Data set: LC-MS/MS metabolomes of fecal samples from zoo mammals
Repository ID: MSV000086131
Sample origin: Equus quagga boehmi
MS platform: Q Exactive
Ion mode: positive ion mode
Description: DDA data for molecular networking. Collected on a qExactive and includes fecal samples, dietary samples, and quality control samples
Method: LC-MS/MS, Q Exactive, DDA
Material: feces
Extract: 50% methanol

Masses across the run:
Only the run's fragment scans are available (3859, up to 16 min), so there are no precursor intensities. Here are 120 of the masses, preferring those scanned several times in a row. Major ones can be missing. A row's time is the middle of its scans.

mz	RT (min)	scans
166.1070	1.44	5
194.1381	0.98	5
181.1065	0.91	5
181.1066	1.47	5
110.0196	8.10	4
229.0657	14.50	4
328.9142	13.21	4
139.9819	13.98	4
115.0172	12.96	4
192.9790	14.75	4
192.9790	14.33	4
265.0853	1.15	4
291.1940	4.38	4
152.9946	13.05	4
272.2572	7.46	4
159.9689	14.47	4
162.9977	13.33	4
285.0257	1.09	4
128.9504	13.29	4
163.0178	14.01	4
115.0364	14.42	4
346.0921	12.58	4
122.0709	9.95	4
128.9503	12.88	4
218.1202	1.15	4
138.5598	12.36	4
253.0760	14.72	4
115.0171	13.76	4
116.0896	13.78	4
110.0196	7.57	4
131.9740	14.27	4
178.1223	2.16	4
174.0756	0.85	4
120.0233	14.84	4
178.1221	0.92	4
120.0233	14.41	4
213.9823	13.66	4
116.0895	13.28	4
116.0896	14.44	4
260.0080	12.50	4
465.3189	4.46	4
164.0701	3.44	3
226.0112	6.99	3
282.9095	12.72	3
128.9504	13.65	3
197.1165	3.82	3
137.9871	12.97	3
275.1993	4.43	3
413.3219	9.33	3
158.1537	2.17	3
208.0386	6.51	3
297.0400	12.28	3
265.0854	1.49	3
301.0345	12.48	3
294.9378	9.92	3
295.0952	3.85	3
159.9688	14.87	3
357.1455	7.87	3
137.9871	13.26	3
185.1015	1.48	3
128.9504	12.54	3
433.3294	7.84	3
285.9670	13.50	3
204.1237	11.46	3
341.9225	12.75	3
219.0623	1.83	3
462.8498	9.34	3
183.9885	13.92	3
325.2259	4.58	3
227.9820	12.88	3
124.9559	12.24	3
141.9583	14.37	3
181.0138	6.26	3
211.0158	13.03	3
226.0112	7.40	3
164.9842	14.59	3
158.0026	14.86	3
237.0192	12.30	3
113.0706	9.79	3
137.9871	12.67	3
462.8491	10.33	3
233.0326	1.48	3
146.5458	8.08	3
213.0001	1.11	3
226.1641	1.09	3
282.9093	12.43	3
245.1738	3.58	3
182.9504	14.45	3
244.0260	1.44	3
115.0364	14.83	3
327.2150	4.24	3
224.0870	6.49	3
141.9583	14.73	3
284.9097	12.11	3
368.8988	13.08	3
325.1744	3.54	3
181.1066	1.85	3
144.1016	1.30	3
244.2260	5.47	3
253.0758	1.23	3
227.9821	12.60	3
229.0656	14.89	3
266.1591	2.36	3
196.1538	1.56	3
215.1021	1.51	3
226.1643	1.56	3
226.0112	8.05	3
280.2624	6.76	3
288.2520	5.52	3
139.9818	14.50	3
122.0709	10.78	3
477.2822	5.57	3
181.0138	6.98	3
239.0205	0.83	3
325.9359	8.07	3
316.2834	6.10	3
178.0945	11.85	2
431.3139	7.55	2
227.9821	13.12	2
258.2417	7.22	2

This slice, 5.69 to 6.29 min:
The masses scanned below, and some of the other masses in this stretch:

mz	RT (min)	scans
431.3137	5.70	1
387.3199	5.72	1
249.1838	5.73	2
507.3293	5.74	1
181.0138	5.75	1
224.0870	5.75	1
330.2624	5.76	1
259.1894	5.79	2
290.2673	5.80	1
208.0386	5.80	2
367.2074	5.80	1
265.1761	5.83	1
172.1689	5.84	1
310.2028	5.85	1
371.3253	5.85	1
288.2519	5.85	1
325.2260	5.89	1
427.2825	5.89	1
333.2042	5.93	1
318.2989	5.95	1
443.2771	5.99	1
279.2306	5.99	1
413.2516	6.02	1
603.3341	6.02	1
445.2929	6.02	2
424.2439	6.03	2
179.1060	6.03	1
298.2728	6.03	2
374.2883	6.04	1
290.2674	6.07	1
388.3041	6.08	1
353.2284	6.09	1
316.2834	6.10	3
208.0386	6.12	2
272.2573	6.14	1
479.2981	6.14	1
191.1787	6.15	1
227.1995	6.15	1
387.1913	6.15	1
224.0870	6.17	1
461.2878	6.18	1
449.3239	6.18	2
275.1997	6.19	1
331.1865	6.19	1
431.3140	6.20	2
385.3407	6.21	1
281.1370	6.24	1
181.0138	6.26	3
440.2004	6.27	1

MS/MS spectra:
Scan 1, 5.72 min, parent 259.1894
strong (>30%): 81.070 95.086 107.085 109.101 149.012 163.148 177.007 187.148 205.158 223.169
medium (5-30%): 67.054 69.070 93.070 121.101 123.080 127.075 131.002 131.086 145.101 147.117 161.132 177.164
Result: C14H27O4+; most likely C14H26O4 as [M+H]+. No structure assigned. Estimated probability 0.99.
Peak formulas, by exact mass: m/z 223.169 C14H23O2+ (2 H2O lost); m/z 205.158 C14H21O+ (3 H2O lost); m/z 187.148 C14H19+; m/z 177.164 C13H21+; m/z 163.148 C12H19+; m/z 161.132 C12H17+; m/z 147.117 C11H15+; m/z 145.101 C11H13+; m/z 131.086 C10H11+; m/z 127.075 C7H11O2+ (C7H16O2 lost); m/z 123.080 C8H11O+; m/z 121.101 C9H13+; m/z 109.101 C8H13+ (C6H14O4 lost); m/z 107.085 C8H11+; m/z 95.086 C7H11+ (C7H16O4 lost); m/z 93.070 C7H9+; m/z 81.070 C6H9+ (C8H18O4 lost); m/z 69.070 C5H9+ (C9H18O4 lost); m/z 67.054 C5H7+ (C9H20O4 lost)

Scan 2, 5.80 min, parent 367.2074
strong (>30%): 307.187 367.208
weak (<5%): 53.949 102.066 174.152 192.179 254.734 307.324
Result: Tentative composition C18H32NaO6+. Estimated probability 0.86.
Chance of each structure for C18H32O6 [M+Na]+: CCCCCC(O)C1CC(OC(C)=O)C(CCC(CC)C(=O)O)O1 (7%); CCCCCC(O)C1CC(OC(C)=O)C(CCCC(=O)OCC)O1 (3%); other (90%)
Peak formulas, by exact mass: m/z 367.208 C18H32NaO6+ (precursor); m/z 307.187 C16H28NaO4+ (C2H4O2 lost)

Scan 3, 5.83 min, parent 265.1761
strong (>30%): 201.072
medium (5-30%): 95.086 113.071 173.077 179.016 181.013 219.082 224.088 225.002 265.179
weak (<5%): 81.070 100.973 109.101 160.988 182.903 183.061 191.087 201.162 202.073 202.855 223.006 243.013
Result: Fragments with one fitting formula: 95.086 C7H11+.

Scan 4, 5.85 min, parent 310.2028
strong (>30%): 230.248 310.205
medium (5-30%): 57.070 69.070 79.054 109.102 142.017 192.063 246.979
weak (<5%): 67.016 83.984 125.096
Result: C14H32NO4S+; most likely C14H31NO4S as [M+H]+. No structure assigned. Estimated probability 0.89. Class: Organic sulfuric acids and derivatives.
Peak formulas, by exact mass: m/z 310.205 C14H32NO4S+ (precursor); m/z 230.248 C14H32NO+ (SO3 lost); m/z 142.017 C2H8NO4S+ (C12H24 lost); m/z 125.096 C8H13O+; m/z 109.102 C8H13+; m/z 79.054 C6H7+; m/z 69.070 C5H9+; m/z 57.070 C4H9+

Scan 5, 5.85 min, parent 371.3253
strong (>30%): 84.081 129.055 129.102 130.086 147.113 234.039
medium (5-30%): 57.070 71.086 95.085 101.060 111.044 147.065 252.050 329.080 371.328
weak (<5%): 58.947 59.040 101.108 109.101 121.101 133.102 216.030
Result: The ion is C21H43N2O3+. Estimated probability 1.00. Class: Carboxylic acids and derivatives.
Peak formulas, by exact mass: m/z 371.328 C21H43N2O3+ (precursor); m/z 147.113 C6H15N2O2+; m/z 130.086 C6H12NO2+; m/z 129.102 C6H13N2O+; m/z 129.055 C6H9O3+; m/z 121.101 C9H13+; m/z 111.044 C6H7O2+; m/z 109.101 C8H13+; m/z 101.060 C5H9O2+; m/z 95.085 C7H11+; m/z 84.081 C5H10N+; m/z 71.086 C5H11+; m/z 57.070 C4H9+

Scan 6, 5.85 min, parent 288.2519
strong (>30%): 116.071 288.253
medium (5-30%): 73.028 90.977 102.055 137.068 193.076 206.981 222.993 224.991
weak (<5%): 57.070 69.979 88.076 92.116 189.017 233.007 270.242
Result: C16H34NO3+; most likely C16H33NO3 as [M+H]+. No structure assigned. Estimated probability 0.91. Class: Carboxylic acids and derivatives.
Chance of each structure for C16H33NO3 [M+H]+: 2-(dodecylamino)-3-hydroxybutanoic acid, CCCCCCCCCCCCNC(C(=O)O)C(C)O (11%); Lauryl diethanolamide, CCCCCCCCCCCC(=O)N(CCO)CCO (8%); other (81%)
Peak formulas, by exact mass: m/z 288.253 C16H34NO3+ (precursor); m/z 270.242 C16H32NO2+ (H2O lost); m/z 116.071 C5H10NO2+ (C11H24O lost); m/z 102.055 C4H8NO2+ (C12H26O lost); m/z 88.076 C4H10NO+; m/z 73.028 C3H5O2+; m/z 57.070 C4H9+

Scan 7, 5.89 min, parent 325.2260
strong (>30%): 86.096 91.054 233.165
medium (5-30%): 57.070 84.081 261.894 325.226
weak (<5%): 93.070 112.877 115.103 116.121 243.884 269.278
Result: The ion is C21H29N2O+. Estimated probability 1.00. Class: Carboxylic acids and derivatives.
Peak formulas, by exact mass: m/z 325.226 C21H29N2O+ (precursor); m/z 233.165 C14H21N2O+ (C7H8 lost); m/z 91.054 C7H7+; m/z 86.096 C5H12N+; m/z 84.081 C5H10N+; m/z 57.070 C4H9+

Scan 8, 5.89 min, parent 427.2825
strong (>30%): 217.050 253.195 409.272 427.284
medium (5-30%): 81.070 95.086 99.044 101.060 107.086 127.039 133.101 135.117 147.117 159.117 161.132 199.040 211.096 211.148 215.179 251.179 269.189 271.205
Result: The ion is C27H39O4+. Estimated probability 0.97. Class: Steroids and steroid derivatives.
Peak formulas, by exact mass: m/z 427.284 C27H39O4+ (precursor); m/z 409.272 C27H37O3+ (H2O lost); m/z 271.205 C19H27O+ (C8H12O3 lost); m/z 269.189 C19H25O+ (C8H14O3 lost); m/z 253.195 C19H25+ (C8H14O4 lost); m/z 251.179 C19H23+ (C8H16O4 lost); m/z 217.050 C12H9O4+; m/z 215.179 C16H23+; m/z 211.148 C16H19+; m/z 211.096 C11H15O4+; m/z 199.040 C12H7O3+; m/z 161.132 C12H17+; m/z 159.117 C12H15+; m/z 147.117 C11H15+; m/z 135.117 C10H15+; m/z 133.101 C10H13+; m/z 127.039 C6H7O3+; m/z 107.086 C8H11+; m/z 101.060 C5H9O2+; m/z 99.044 C5H7O2+; m/z 95.086 C7H11+; m/z 81.070 C6H9+

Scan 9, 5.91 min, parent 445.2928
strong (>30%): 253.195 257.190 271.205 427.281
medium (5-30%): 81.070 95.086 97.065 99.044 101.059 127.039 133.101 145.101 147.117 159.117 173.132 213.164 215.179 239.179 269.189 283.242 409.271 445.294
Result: The ion is C27H41O5+. Estimated probability 1.00. Class: Steroids and steroid derivatives.
Peak formulas, by exact mass: m/z 445.294 C27H41O5+ (precursor); m/z 283.242 C21H31+ (C6H10O5 lost); m/z 271.205 C19H27O+ (C8H14O4 lost); m/z 269.189 C19H25O+ (C8H16O4 lost); m/z 257.190 C18H25O+ (C9H16O4 lost); m/z 253.195 C19H25+ (C8H16O5 lost); m/z 239.179 C18H23+; m/z 215.179 C16H23+; m/z 213.164 C16H21+; m/z 173.132 C13H17+; m/z 159.117 C12H15+; m/z 147.117 C11H15+; m/z 145.101 C11H13+; m/z 133.101 C10H13+; m/z 127.039 C6H7O3+; m/z 101.059 C5H9O2+; m/z 99.044 C5H7O2+; m/z 97.065 C6H9O+; m/z 95.086 C7H11+; m/z 81.070 C6H9+

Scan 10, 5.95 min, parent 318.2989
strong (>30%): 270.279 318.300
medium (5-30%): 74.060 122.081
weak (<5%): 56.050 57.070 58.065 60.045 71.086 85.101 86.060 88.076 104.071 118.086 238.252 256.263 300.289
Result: The ion is C18H40NO3+. Estimated probability 0.98. Class: Organonitrogen compounds.
Peak formulas, by exact mass: m/z 318.300 C18H40NO3+ (precursor); m/z 300.289 C18H38NO2+ (H2O lost); m/z 270.279 C17H36NO+ (CH4O2 lost); m/z 122.081 C4H12NO3+ (C14H28 lost); m/z 118.086 C5H12NO2+; m/z 88.076 C4H10NO+; m/z 86.060 C4H8NO+; m/z 74.060 C3H8NO+; m/z 58.065 C3H8N+; m/z 57.070 C4H9+; m/z 56.050 C3H6N+

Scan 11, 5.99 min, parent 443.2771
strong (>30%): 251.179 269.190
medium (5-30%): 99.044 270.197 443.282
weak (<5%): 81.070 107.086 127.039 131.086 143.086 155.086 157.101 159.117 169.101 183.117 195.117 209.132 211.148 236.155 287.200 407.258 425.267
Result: The ion is C27H39O5+. Estimated probability 1.00. Class: Steroids and steroid derivatives.
Peak formulas, by exact mass: m/z 443.282 C27H39O5+ (precursor); m/z 287.200 C19H27O2+ (C8H12O3 lost); m/z 270.197 C19H26O+•; m/z 269.190 C19H25O+ (C8H14O4 lost); m/z 251.179 C19H23+ (C8H16O5 lost); m/z 211.148 C16H19+; m/z 99.044 C5H7O2+

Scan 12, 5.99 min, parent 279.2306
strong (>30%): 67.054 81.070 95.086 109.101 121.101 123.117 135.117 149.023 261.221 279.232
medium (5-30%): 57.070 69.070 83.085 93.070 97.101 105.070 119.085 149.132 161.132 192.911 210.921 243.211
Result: The ion is C18H31O2+. Estimated probability 1.00. Class: Fatty Acyls.
Peak formulas, by exact mass: m/z 279.232 C18H31O2+ (precursor); m/z 261.221 C18H29O+ (H2O lost); m/z 243.211 C18H27+ (2 H2O lost); m/z 161.132 C12H17+ (C6H14O2 lost); m/z 149.132 C11H17+ (C7H14O2 lost); m/z 135.117 C10H15+ (C8H16O2 lost); m/z 123.117 C9H15+ (C9H16O2 lost); m/z 121.101 C9H13+ (C9H18O2 lost); m/z 119.085 C9H11+ (C9H20O2 lost); m/z 109.101 C8H13+ (C10H18O2 lost); m/z 105.070 C8H9+ (C10H22O2 lost); m/z 97.101 C7H13+ (C11H18O2 lost); m/z 95.086 C7H11+ (C11H20O2 lost); m/z 93.070 C7H9+ (C11H22O2 lost); m/z 83.085 C6H11+ (C12H20O2 lost); m/z 81.070 C6H9+ (C12H22O2 lost); m/z 69.070 C5H9+; m/z 67.054 C5H7+; m/z 57.070 C4H9+

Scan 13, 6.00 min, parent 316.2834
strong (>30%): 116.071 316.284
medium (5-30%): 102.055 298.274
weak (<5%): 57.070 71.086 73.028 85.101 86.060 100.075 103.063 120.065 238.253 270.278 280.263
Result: The ion is C18H38NO3+. Estimated probability 1.00.
Peak formulas, by exact mass: m/z 316.284 C18H38NO3+ (precursor); m/z 298.274 C18H36NO2+ (H2O lost); m/z 116.071 C5H10NO2+; m/z 102.055 C4H8NO2+; m/z 71.086 C5H11+

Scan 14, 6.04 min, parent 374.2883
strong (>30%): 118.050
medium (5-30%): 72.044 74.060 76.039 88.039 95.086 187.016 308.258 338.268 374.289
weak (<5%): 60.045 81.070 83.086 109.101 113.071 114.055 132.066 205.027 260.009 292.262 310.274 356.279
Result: C20H40NO5+; most likely C20H39NO5 as [M+H]+. No structure assigned. Estimated probability 0.88.
Peak formulas, by exact mass: m/z 374.289 C20H40NO5+ (precursor); m/z 338.268 C20H36NO3+ (2 H2O lost); m/z 310.274 C19H36NO2+ (CH2O2 + H2O lost); m/z 308.258 C19H34NO2+; m/z 118.050 C4H8NO3+; m/z 95.086 C7H11+; m/z 88.039 C3H6NO2+; m/z 81.070 C6H9+; m/z 76.039 C2H6NO2+; m/z 74.060 C3H8NO+; m/z 72.044 C3H6NO+; m/z 60.045 C2H6NO+

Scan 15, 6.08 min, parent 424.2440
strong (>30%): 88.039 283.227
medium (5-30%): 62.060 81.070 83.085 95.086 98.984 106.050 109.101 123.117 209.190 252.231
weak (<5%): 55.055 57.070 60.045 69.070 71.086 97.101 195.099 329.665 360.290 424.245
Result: Lipid: LPE 14:1 (C19H38NO7P, [M+H]+).
Peak formulas, by exact mass: m/z 424.245 C19H39NO7P+ (precursor); m/z 283.227 C17H31O3+ (C2H8NO4P lost); m/z 252.231 C16H30NO+ (C3H9O6P lost); m/z 209.190 C14H25O+; m/z 123.117 C9H15+; m/z 109.101 C8H13+; m/z 106.050 C3H8NO3+; m/z 98.984 H4O4P+; m/z 97.101 C7H13+; m/z 95.086 C7H11+; m/z 88.039 C3H6NO2+; m/z 83.085 C6H11+; m/z 81.070 C6H9+; m/z 62.060 C2H8NO+

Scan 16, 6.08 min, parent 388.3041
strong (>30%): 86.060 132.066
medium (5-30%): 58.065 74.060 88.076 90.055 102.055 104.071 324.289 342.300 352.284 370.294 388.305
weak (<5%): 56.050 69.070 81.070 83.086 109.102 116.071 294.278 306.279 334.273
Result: C21H42NO5+; most likely C21H41NO5 as [M+H]+. No structure assigned. Estimated probability 0.84.
Peak formulas, by exact mass: m/z 388.305 C21H42NO5+ (precursor); m/z 370.294 C21H40NO4+ (H2O lost); m/z 352.284 C21H38NO3+ (2 H2O lost); m/z 342.300 C20H40NO3+ (CH2O2 lost); m/z 324.289 C20H38NO2+ (CH2O2 + H2O lost); m/z 132.066 C5H10NO3+; m/z 104.071 C4H10NO2+; m/z 102.055 C4H8NO2+; m/z 90.055 C3H8NO2+; m/z 88.076 C4H10NO+; m/z 86.060 C4H8NO+; m/z 74.060 C3H8NO+; m/z 58.065 C3H8N+

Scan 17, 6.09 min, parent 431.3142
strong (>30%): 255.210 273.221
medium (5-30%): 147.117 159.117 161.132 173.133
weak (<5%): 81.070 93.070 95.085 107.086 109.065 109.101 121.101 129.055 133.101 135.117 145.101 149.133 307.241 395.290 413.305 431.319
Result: The ion is C27H43O4+. Estimated probability 1.00. Class: Steroids and steroid derivatives.
Peak formulas, by exact mass: m/z 431.319 C27H43O4+ (precursor); m/z 413.305 C27H41O3+ (H2O lost); m/z 273.221 C19H29O+ (C8H14O3 lost); m/z 255.210 C19H27+ (C8H16O4 lost); m/z 173.133 C13H17+; m/z 161.132 C12H17+; m/z 159.117 C12H15+; m/z 147.117 C11H15+; m/z 145.101 C11H13+; m/z 109.065 C7H9O+; m/z 95.085 C7H11+; m/z 81.070 C6H9+

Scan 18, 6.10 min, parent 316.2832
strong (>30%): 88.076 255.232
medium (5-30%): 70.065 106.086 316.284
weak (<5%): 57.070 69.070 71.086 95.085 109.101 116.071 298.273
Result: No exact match. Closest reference: Lauryl diethanolamide, CCCCCCCCCCCC(=O)N(CCO)CCO ([M+H]+ 288.2533), shifted by +28.0313 (+C2H4). So [M+H]+ of C18H37NO3. Reads as C2H4 more (chain two carbons longer, or two methyls). The formula is firmer than the structure.
Peak formulas, by exact mass: m/z 316.284 C18H38NO3+ (precursor); m/z 298.273 C18H36NO2+ (H2O lost); m/z 255.232 C16H31O2+ (C2H7NO lost); m/z 109.101 C8H13+; m/z 106.086 C4H12NO2+; m/z 95.085 C7H11+; m/z 88.076 C4H10NO+; m/z 71.086 C5H11+; m/z 70.065 C4H8N+; m/z 69.070 C5H9+; m/z 57.070 C4H9+

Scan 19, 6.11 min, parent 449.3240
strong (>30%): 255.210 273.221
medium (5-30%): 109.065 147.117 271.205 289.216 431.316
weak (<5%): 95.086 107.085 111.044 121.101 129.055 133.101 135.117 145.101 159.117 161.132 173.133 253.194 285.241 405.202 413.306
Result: The ion is C27H45O5+. Estimated probability 0.99.
Peak formulas, by exact mass: m/z 431.316 C27H43O4+ (H2O lost); m/z 289.216 C19H29O2+ (C8H16O3 lost); m/z 273.221 C19H29O+ (C8H16O4 lost); m/z 271.205 C19H27O+ (C8H18O4 lost); m/z 255.210 C19H27+ (C8H18O5 lost); m/z 147.117 C11H15+; m/z 109.065 C7H9O+

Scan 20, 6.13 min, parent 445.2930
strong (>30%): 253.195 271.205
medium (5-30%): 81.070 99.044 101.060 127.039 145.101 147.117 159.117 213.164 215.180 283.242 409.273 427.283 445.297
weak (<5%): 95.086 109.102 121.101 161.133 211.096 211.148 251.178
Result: The ion is C27H41O5+. Estimated probability 1.00. Class: Steroids and steroid derivatives.
Peak formulas, by exact mass: m/z 445.297 C27H41O5+ (precursor); m/z 427.283 C27H39O4+ (H2O lost); m/z 409.273 C27H37O3+ (2 H2O lost); m/z 283.242 C21H31+ (C6H10O5 lost); m/z 271.205 C19H27O+ (C8H14O4 lost); m/z 253.195 C19H25+ (C8H16O5 lost); m/z 251.178 C19H23+ (C8H18O5 lost); m/z 215.180 C16H23+; m/z 213.164 C16H21+; m/z 211.148 C16H19+; m/z 211.096 C11H15O4+; m/z 159.117 C12H15+; m/z 147.117 C11H15+; m/z 145.101 C11H13+; m/z 127.039 C6H7O3+; m/z 121.101 C9H13+; m/z 109.102 C8H13+; m/z 101.060 C5H9O2+; m/z 99.044 C5H7O2+; m/z 95.086 C7H11+; m/z 81.070 C6H9+

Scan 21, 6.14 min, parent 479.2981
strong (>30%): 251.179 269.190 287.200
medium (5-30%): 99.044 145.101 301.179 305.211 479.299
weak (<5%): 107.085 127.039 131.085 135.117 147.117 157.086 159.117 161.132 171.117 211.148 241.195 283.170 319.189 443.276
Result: The ion is C27H43O7+. Estimated probability 1.00. Class: Steroids and steroid derivatives.
Peak formulas, by exact mass: m/z 479.299 C27H43O7+ (precursor); m/z 305.211 C19H29O3+ (C8H14O4 lost); m/z 301.179 C19H25O3+ (C8H18O4 lost); m/z 287.200 C19H27O2+ (C8H16O5 lost); m/z 269.190 C19H25O+; m/z 251.179 C19H23+; m/z 147.117 C11H15+; m/z 145.101 C11H13+; m/z 99.044 C5H7O2+

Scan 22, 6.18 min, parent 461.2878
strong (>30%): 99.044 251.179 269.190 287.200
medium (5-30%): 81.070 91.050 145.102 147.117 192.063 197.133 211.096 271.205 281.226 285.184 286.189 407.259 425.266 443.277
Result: The ion is C27H41O6+. Estimated probability 0.99. Class: Steroids and steroid derivatives.
Peak formulas, by exact mass: m/z 443.277 C27H39O5+ (H2O lost); m/z 407.259 C27H35O3+ (3 H2O lost); m/z 287.200 C19H27O2+ (C8H14O4 lost); m/z 285.184 C19H25O2+ (C8H16O4 lost); m/z 281.226 C21H29+ (C6H12O6 lost); m/z 271.205 C19H27O+ (C8H14O5 lost); m/z 269.190 C19H25O+ (C8H16O5 lost); m/z 251.179 C19H23+; m/z 211.096 C11H15O4+; m/z 197.133 C15H17+; m/z 147.117 C11H15+; m/z 145.102 C11H13+; m/z 99.044 C5H7O2+; m/z 81.070 C6H9+

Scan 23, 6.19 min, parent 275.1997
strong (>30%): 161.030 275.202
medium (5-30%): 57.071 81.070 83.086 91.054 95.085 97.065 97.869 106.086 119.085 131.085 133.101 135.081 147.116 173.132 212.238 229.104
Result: The ion is C18H27O2+. Estimated probability 0.95.
Chance of each structure for C18H26O2 [M+H]+: Nandrolone, CC12CCC3C4CCC(=O)C=C4CCC3C1CCC2O (39%); other (61%)
Peak formulas, by exact mass: m/z 275.202 C18H27O2+ (precursor); m/z 173.132 C13H17+ (C5H10O2 lost); m/z 147.116 C11H15+ (C7H12O2 lost); m/z 135.081 C9H11O+ (C9H16O lost); m/z 133.101 C10H13+ (C8H14O2 lost); m/z 131.085 C10H11+ (C8H16O2 lost); m/z 119.085 C9H11+ (C9H16O2 lost); m/z 97.065 C6H9O+ (C12H18O lost); m/z 95.085 C7H11+ (C11H16O2 lost); m/z 91.054 C7H7+ (C11H20O2 lost); m/z 83.086 C6H11+ (C12H16O2 lost); m/z 81.070 C6H9+ (C12H18O2 lost); m/z 57.071 C4H9+

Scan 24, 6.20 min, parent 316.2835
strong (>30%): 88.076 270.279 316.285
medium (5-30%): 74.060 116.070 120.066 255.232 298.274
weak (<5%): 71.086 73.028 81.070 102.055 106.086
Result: C18H38NO3+; most likely C18H37NO3 as [M+H]+. No structure assigned. Estimated probability 0.91. Class: Carboxylic acids and derivatives.
Chance of each structure for C18H37NO3 [M+H]+: 2-[2-hydroxyethyl(tetradecyl)amino]acetic acid, CCCCCCCCCCCCCCN(CCO)CC(=O)O (26%); CCCCCCCCCCCCCCNC(C(=O)O)C(C)O (4%); other (70%)
Peak formulas, by exact mass: m/z 316.285 C18H38NO3+ (precursor); m/z 298.274 C18H36NO2+ (H2O lost); m/z 270.279 C17H36NO+ (CH2O2 lost); m/z 255.232 C16H31O2+ (C2H7NO lost); m/z 120.066 C4H10NO3+ (C14H28 lost); m/z 116.070 C5H10NO2+; m/z 106.086 C4H12NO2+; m/z 102.055 C4H8NO2+; m/z 88.076 C4H10NO+; m/z 81.070 C6H9+; m/z 74.060 C3H8NO+; m/z 73.028 C3H5O2+; m/z 71.086 C5H11+

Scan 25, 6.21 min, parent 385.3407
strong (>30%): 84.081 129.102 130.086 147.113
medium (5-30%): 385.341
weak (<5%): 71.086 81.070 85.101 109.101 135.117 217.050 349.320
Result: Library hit: Lys-C16:0; C22H44N2O3; [M+H]+; O=C(CCCCCCCCCCCCCCC)NC(CCCCN)C(=O)O. Ambiguous: CCCCCCCCCCCCCCCC(=O)NCCCCC(N)C(=O)O fits too. Compound class: Organic acids and derivatives > Carboxylic acids and derivatives.
Peak formulas, by exact mass: m/z 385.341 C22H45N2O3+ (precursor); m/z 349.320 C22H41N2O+ (2 H2O lost); m/z 147.113 C6H15N2O2+; m/z 130.086 C6H12NO2+; m/z 129.102 C6H13N2O+; m/z 109.101 C8H13+; m/z 85.101 C6H13+; m/z 84.081 C5H10N+; m/z 81.070 C6H9+; m/z 71.086 C5H11+

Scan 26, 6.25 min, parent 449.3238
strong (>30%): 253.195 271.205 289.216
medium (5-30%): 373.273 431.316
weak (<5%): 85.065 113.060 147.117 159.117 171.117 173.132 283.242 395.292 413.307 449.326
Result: The ion is C27H45O5+. Estimated probability 1.00. Class: Steroids and steroid derivatives.
Peak formulas, by exact mass: m/z 449.326 C27H45O5+ (precursor); m/z 431.316 C27H43O4+ (H2O lost); m/z 373.273 C24H37O3+ (C3H8O2 lost); m/z 289.216 C19H29O2+ (C8H16O3 lost); m/z 271.205 C19H27O+ (C8H18O4 lost); m/z 113.060 C6H9O2+; m/z 85.065 C5H9O+

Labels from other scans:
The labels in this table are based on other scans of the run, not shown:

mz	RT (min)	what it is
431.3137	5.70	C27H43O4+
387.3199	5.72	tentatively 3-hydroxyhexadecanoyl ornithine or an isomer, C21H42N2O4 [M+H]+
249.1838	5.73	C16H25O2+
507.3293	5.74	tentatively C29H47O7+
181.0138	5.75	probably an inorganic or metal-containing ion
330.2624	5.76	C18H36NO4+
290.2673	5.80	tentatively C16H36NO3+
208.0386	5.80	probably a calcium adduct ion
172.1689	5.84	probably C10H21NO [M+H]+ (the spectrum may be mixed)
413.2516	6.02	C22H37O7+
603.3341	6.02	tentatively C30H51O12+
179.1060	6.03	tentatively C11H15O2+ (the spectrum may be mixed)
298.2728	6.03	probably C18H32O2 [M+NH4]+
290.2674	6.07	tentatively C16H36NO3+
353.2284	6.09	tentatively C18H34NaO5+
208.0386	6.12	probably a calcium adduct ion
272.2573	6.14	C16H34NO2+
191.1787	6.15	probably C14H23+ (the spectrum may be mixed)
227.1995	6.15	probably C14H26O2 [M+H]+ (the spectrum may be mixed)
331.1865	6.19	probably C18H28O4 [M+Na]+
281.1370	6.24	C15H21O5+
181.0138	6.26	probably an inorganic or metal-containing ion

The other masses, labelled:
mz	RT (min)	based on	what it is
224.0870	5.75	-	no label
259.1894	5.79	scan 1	probably C14H26O4 [M+H]+
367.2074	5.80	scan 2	tentatively C18H32NaO6+
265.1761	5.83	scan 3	no label
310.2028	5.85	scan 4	probably C14H31NO4S [M+H]+
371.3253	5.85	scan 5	C21H43N2O3+
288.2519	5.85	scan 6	probably C16H33NO3 [M+H]+
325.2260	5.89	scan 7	C21H29N2O+
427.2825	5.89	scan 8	C27H39O4+
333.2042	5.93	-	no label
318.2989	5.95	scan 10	C18H40NO3+
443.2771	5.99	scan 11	C27H39O5+
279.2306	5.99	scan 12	C18H31O2+
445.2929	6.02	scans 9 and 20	C27H41O5+
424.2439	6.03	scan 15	LPE 14:1, C19H38NO7P [M+H]+
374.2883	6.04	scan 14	probably C20H39NO5 [M+H]+
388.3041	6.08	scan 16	probably C21H41NO5 [M+H]+
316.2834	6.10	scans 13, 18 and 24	probably C18H37NO3 [M+H]+
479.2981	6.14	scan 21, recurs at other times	C27H43O7+ (perhaps background, or a peak's tail)
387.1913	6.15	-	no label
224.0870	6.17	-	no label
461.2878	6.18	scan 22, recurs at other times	C27H41O6+ (perhaps background, or a peak's tail)
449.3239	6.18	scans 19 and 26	C27H45O5+
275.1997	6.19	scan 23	C18H27O2+
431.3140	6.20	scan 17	C27H43O4+
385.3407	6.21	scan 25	putatively Lys-C16:0 or an isomer, C22H44N2O3 [M+H]+
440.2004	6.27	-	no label